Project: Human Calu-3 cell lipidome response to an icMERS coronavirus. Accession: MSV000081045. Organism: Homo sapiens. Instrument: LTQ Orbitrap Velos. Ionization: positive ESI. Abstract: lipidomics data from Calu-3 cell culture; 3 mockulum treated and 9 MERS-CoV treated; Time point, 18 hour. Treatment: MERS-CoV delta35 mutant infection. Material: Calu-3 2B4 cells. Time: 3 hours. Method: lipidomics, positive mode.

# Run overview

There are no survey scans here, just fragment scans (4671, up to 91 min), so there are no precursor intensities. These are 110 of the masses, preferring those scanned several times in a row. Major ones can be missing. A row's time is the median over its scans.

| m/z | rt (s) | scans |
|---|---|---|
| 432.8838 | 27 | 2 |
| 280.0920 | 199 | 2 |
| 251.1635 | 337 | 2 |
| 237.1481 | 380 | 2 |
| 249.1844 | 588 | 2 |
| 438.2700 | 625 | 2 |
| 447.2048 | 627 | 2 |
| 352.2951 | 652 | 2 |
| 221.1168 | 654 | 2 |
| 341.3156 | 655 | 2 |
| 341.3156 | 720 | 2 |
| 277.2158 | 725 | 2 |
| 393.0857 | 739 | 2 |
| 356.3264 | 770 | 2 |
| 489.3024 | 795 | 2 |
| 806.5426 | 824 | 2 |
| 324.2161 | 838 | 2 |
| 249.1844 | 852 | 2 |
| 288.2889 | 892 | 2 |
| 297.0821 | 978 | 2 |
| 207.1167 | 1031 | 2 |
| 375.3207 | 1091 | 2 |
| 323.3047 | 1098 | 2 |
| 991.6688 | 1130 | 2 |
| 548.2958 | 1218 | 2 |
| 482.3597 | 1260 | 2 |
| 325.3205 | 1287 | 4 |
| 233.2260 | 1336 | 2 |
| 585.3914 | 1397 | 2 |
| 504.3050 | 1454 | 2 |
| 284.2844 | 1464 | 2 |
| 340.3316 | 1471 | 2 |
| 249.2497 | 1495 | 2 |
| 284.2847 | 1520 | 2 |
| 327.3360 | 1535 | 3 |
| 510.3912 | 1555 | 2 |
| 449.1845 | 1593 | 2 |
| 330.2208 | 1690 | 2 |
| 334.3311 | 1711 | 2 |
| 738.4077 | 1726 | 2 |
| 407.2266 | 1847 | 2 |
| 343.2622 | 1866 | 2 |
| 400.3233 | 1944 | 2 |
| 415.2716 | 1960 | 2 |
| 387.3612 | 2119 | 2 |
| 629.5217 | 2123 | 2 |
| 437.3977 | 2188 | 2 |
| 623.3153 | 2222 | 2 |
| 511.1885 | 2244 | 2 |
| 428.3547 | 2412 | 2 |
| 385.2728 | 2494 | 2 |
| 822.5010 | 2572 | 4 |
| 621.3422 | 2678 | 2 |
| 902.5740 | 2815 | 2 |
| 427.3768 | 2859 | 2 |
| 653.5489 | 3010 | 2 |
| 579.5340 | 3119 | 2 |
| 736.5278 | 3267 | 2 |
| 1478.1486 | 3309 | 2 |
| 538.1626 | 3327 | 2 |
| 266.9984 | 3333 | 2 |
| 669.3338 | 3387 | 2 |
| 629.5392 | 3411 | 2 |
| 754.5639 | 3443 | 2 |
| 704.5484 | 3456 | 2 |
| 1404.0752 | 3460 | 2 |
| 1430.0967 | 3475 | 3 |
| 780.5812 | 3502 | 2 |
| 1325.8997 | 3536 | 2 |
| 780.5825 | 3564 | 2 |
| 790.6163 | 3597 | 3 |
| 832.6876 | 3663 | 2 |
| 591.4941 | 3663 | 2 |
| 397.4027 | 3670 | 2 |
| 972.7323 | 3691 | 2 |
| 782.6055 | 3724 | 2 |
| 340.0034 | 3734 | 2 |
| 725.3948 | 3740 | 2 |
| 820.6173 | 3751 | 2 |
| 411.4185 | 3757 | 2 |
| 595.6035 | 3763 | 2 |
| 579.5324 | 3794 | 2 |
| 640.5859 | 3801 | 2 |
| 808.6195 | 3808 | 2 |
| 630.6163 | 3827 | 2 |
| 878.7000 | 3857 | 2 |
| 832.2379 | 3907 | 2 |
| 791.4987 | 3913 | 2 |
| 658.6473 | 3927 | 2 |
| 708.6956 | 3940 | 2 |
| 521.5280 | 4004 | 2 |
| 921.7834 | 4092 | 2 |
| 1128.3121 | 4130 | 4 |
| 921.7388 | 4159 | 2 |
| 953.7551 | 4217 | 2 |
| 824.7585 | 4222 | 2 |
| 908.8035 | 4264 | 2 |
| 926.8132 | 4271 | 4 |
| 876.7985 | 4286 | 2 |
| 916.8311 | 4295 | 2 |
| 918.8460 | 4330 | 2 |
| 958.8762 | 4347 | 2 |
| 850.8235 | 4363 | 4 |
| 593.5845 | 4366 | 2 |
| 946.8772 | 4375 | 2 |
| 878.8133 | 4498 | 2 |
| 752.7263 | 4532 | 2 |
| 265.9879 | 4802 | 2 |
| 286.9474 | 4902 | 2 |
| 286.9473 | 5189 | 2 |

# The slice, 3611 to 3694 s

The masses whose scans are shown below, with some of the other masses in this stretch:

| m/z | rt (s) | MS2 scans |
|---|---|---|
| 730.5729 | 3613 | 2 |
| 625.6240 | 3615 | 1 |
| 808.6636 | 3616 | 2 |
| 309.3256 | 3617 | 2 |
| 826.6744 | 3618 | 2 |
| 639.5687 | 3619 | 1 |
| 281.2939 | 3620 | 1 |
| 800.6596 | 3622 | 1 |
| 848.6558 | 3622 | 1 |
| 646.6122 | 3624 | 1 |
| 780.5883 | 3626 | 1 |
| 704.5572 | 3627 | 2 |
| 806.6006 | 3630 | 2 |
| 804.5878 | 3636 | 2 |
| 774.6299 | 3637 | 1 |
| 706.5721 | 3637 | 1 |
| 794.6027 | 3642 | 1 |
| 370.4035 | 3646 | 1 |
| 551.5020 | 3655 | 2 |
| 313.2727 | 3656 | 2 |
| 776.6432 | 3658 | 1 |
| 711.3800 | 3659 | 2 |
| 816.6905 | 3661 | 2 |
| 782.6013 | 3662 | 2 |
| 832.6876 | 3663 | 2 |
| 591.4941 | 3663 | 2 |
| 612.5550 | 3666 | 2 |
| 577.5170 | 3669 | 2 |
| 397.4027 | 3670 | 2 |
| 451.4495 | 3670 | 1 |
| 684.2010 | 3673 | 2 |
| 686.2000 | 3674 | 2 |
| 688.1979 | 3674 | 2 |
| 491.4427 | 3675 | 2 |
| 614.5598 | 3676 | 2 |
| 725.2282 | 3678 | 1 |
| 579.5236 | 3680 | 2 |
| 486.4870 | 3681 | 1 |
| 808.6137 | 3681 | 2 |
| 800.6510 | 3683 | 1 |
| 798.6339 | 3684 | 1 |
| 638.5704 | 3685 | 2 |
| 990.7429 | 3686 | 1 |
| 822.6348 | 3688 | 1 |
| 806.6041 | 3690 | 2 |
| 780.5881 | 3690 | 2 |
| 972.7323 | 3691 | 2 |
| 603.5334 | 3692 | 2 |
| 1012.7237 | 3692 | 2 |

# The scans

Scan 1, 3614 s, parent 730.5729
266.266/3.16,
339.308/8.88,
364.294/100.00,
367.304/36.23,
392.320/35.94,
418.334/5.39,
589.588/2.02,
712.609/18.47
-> Best ion formula, uncertain: C41H81NO7P+. This scan alone may not settle the call.

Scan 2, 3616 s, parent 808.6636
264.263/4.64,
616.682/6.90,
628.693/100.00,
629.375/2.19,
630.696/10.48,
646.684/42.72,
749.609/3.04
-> The ion is C48H90NO8+. This scan alone may not settle the call.

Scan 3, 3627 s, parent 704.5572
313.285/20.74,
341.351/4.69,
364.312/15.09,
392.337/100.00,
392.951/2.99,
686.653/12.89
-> The ion is C39H79NO7P+. This scan alone may not settle the call.

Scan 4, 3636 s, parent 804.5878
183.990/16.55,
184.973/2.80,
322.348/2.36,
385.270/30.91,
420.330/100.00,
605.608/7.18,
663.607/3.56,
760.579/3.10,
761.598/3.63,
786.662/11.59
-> The ion is C47H83NO7P+. This scan alone may not settle the call.

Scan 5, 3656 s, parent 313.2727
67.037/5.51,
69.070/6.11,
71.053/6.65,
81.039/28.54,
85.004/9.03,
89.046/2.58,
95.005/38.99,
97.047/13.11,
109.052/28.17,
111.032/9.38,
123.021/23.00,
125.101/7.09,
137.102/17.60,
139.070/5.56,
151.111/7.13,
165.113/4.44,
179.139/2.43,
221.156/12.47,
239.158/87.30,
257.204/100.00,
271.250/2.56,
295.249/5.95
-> The ion is C19H37O3+. This scan alone may not settle the call. Much of the strong signal is not assigned to this ion.

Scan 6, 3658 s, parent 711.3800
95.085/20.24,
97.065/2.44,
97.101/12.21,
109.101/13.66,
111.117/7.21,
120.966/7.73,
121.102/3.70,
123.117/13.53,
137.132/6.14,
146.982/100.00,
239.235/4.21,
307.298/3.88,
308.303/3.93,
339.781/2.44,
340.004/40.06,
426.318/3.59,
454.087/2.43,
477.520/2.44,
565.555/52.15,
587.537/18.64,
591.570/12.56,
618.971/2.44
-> Low-mass fragments fit 137.132 C10H17+, 123.117 C9H15+, 111.117 C8H15+, 109.101 C8H13+, 97.101 C7H13+, 95.085 C7H11+.

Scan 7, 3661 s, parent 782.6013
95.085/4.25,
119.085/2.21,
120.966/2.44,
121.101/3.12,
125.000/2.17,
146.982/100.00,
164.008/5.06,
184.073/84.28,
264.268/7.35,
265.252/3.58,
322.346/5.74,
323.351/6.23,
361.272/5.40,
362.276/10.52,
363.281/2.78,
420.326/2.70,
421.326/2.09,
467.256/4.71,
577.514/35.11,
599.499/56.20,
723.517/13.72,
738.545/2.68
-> Best ion formula, uncertain: C45H85NO7P+. This scan alone may not settle the call.

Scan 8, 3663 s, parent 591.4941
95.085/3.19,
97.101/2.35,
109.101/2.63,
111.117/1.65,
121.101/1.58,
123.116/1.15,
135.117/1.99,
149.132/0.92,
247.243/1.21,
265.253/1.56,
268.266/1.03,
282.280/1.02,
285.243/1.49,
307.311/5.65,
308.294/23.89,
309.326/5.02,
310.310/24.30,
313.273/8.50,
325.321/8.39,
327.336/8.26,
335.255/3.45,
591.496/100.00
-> Best ion formula, uncertain: C35H68NaO5+.

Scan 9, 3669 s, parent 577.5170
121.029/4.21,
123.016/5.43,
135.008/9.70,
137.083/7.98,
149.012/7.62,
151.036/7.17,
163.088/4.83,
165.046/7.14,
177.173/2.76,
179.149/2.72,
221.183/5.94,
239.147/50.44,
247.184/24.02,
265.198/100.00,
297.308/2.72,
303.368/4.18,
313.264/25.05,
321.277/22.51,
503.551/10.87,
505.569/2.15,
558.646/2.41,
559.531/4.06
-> The ion is C37H69O4+. This scan alone may not settle the call.

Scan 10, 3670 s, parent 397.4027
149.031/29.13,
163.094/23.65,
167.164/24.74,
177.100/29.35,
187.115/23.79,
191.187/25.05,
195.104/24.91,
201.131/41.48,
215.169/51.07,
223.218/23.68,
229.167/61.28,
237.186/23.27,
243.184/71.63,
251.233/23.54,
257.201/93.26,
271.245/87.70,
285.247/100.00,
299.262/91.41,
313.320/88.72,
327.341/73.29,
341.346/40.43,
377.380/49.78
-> Best ion formula, uncertain: C26H53O2+. Much of the strong signal is not assigned to this ion.

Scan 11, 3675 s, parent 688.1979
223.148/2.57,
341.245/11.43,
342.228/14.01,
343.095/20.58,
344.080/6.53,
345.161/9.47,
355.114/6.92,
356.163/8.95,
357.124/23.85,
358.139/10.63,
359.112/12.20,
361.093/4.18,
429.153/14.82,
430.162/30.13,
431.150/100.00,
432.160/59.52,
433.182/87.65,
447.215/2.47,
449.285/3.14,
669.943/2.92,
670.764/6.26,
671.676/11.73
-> Candidate ion formulas, none certain: C34H35NNaO13+ 0.17.

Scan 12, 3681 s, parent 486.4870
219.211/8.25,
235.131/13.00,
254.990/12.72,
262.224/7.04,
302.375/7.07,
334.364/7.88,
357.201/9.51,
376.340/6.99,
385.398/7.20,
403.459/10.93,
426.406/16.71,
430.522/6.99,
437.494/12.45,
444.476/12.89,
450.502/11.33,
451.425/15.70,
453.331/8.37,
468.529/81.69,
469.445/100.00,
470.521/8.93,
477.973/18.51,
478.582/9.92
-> Best ion formula, uncertain: C30H64NO3+. This scan alone may not settle the call.

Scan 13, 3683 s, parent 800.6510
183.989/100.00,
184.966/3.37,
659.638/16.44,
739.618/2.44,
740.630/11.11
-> Best ion formula, uncertain: C46H91NO7P+. This scan alone may not settle the call.

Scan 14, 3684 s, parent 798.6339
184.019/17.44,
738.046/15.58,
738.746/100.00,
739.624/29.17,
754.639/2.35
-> Best ion formula, uncertain: C46H89NO7P+. This scan alone may not settle the call. Much of the strong signal is not assigned to this ion.

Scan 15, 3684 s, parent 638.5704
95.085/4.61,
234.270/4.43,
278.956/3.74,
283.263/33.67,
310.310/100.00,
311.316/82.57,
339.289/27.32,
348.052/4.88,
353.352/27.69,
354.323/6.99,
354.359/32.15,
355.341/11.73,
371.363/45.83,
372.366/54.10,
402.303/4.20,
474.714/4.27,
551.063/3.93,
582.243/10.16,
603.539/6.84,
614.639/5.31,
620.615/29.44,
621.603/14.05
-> Best ion formula, uncertain: C39H76NO5+.

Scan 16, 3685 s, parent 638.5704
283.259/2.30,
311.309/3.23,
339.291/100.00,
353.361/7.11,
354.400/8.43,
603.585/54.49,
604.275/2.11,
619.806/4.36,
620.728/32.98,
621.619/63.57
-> Best ion formula, uncertain: C39H76NO5+. This scan alone may not settle the call. Much of the strong signal is not assigned to this ion.

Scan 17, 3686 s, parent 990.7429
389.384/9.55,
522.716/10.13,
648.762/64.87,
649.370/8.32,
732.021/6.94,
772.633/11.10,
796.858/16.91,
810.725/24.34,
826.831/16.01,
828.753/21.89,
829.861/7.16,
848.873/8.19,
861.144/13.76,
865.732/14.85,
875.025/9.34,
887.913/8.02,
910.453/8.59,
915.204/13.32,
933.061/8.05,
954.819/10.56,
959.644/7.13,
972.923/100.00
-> Best ion formula, uncertain: C54H104NO14+. This ion alone may not settle the call.

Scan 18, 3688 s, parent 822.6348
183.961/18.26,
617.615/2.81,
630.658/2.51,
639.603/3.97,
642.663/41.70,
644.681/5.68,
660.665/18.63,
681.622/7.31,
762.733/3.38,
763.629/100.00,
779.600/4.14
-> Best ion formula, uncertain: C46H90NNaO7P+. This ion alone may not settle the call.

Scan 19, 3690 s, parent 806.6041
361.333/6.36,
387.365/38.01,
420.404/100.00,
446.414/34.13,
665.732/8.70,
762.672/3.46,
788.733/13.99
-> The ion is C47H85NO7P+. This scan alone may not settle the call. Much of the strong signal is not assigned to this ion.

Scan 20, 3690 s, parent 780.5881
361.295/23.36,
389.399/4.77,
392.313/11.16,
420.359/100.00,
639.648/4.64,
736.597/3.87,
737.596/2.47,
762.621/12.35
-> Best ion formula, uncertain: C45H83NO7P+. Likely class: Glycerophospholipids.
Peaks:
420.359 C23H51NO3P+

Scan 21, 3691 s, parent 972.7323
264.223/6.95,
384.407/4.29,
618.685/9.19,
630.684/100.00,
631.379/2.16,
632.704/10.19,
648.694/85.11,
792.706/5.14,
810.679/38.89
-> The ion is C54H102NO13+. This scan alone may not settle the call.

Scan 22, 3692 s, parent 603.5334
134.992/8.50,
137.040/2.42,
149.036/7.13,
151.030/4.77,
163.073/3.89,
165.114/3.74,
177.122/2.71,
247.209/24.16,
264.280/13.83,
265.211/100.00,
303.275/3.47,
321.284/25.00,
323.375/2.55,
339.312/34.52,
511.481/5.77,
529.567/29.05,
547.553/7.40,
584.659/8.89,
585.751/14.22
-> Best ion formula, uncertain: C39H71O4+. Much of the strong signal is not assigned to this ion.

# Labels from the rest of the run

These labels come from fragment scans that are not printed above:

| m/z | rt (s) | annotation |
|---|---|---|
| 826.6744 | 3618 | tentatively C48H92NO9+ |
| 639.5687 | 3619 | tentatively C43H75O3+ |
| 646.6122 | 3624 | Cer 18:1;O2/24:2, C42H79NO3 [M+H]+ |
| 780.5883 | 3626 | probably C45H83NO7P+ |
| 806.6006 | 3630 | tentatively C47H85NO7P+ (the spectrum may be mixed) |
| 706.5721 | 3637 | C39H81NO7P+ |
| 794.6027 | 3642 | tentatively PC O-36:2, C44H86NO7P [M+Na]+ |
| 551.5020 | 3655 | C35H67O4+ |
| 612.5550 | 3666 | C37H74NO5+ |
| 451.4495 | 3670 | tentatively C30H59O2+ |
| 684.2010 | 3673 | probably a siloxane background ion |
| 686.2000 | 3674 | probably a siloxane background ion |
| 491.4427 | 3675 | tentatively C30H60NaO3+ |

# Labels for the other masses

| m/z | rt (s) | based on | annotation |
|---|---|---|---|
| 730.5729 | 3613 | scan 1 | tentatively C41H81NO7P+ |
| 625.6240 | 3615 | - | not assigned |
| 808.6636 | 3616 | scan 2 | probably C48H90NO8+ |
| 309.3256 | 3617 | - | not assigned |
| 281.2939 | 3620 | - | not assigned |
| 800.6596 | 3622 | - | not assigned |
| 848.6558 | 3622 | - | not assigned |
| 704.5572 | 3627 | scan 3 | probably C39H79NO7P+ |
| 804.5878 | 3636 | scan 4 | probably C47H83NO7P+ |
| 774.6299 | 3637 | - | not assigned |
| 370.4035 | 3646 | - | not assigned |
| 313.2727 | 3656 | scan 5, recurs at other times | probably C19H37O3+ (the spectrum may be mixed) (perhaps background, or a peak's tail) |
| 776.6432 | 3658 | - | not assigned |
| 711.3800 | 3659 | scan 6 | not assigned |
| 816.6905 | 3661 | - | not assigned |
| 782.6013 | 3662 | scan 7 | tentatively C45H85NO7P+ |
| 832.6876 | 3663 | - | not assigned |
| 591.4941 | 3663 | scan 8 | tentatively C35H68NaO5+ |
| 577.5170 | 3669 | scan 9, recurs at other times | probably C37H69O4+ (perhaps background, or a peak's tail) |
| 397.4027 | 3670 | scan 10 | tentatively C26H53O2+ (the spectrum may be mixed) |
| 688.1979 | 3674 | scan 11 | not assigned |
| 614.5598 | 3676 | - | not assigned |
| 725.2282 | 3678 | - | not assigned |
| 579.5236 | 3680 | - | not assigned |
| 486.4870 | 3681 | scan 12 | tentatively C30H64NO3+ |
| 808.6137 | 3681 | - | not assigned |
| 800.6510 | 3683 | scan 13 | tentatively C46H91NO7P+ |
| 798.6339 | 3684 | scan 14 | tentatively C46H89NO7P+ (the spectrum may be mixed) |
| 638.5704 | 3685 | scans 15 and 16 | tentatively C39H76NO5+ |
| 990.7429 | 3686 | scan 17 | tentatively C54H104NO14+ |
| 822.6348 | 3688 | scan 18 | tentatively C46H90NNaO7P+ |
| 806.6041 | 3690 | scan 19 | probably C47H85NO7P+ (the spectrum may be mixed) |
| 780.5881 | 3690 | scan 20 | tentatively C45H83NO7P+ |
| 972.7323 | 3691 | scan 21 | probably C54H102NO13+ |
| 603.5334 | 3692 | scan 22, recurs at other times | tentatively C39H71O4+ (the spectrum may be mixed) (perhaps background, or a peak's tail) |
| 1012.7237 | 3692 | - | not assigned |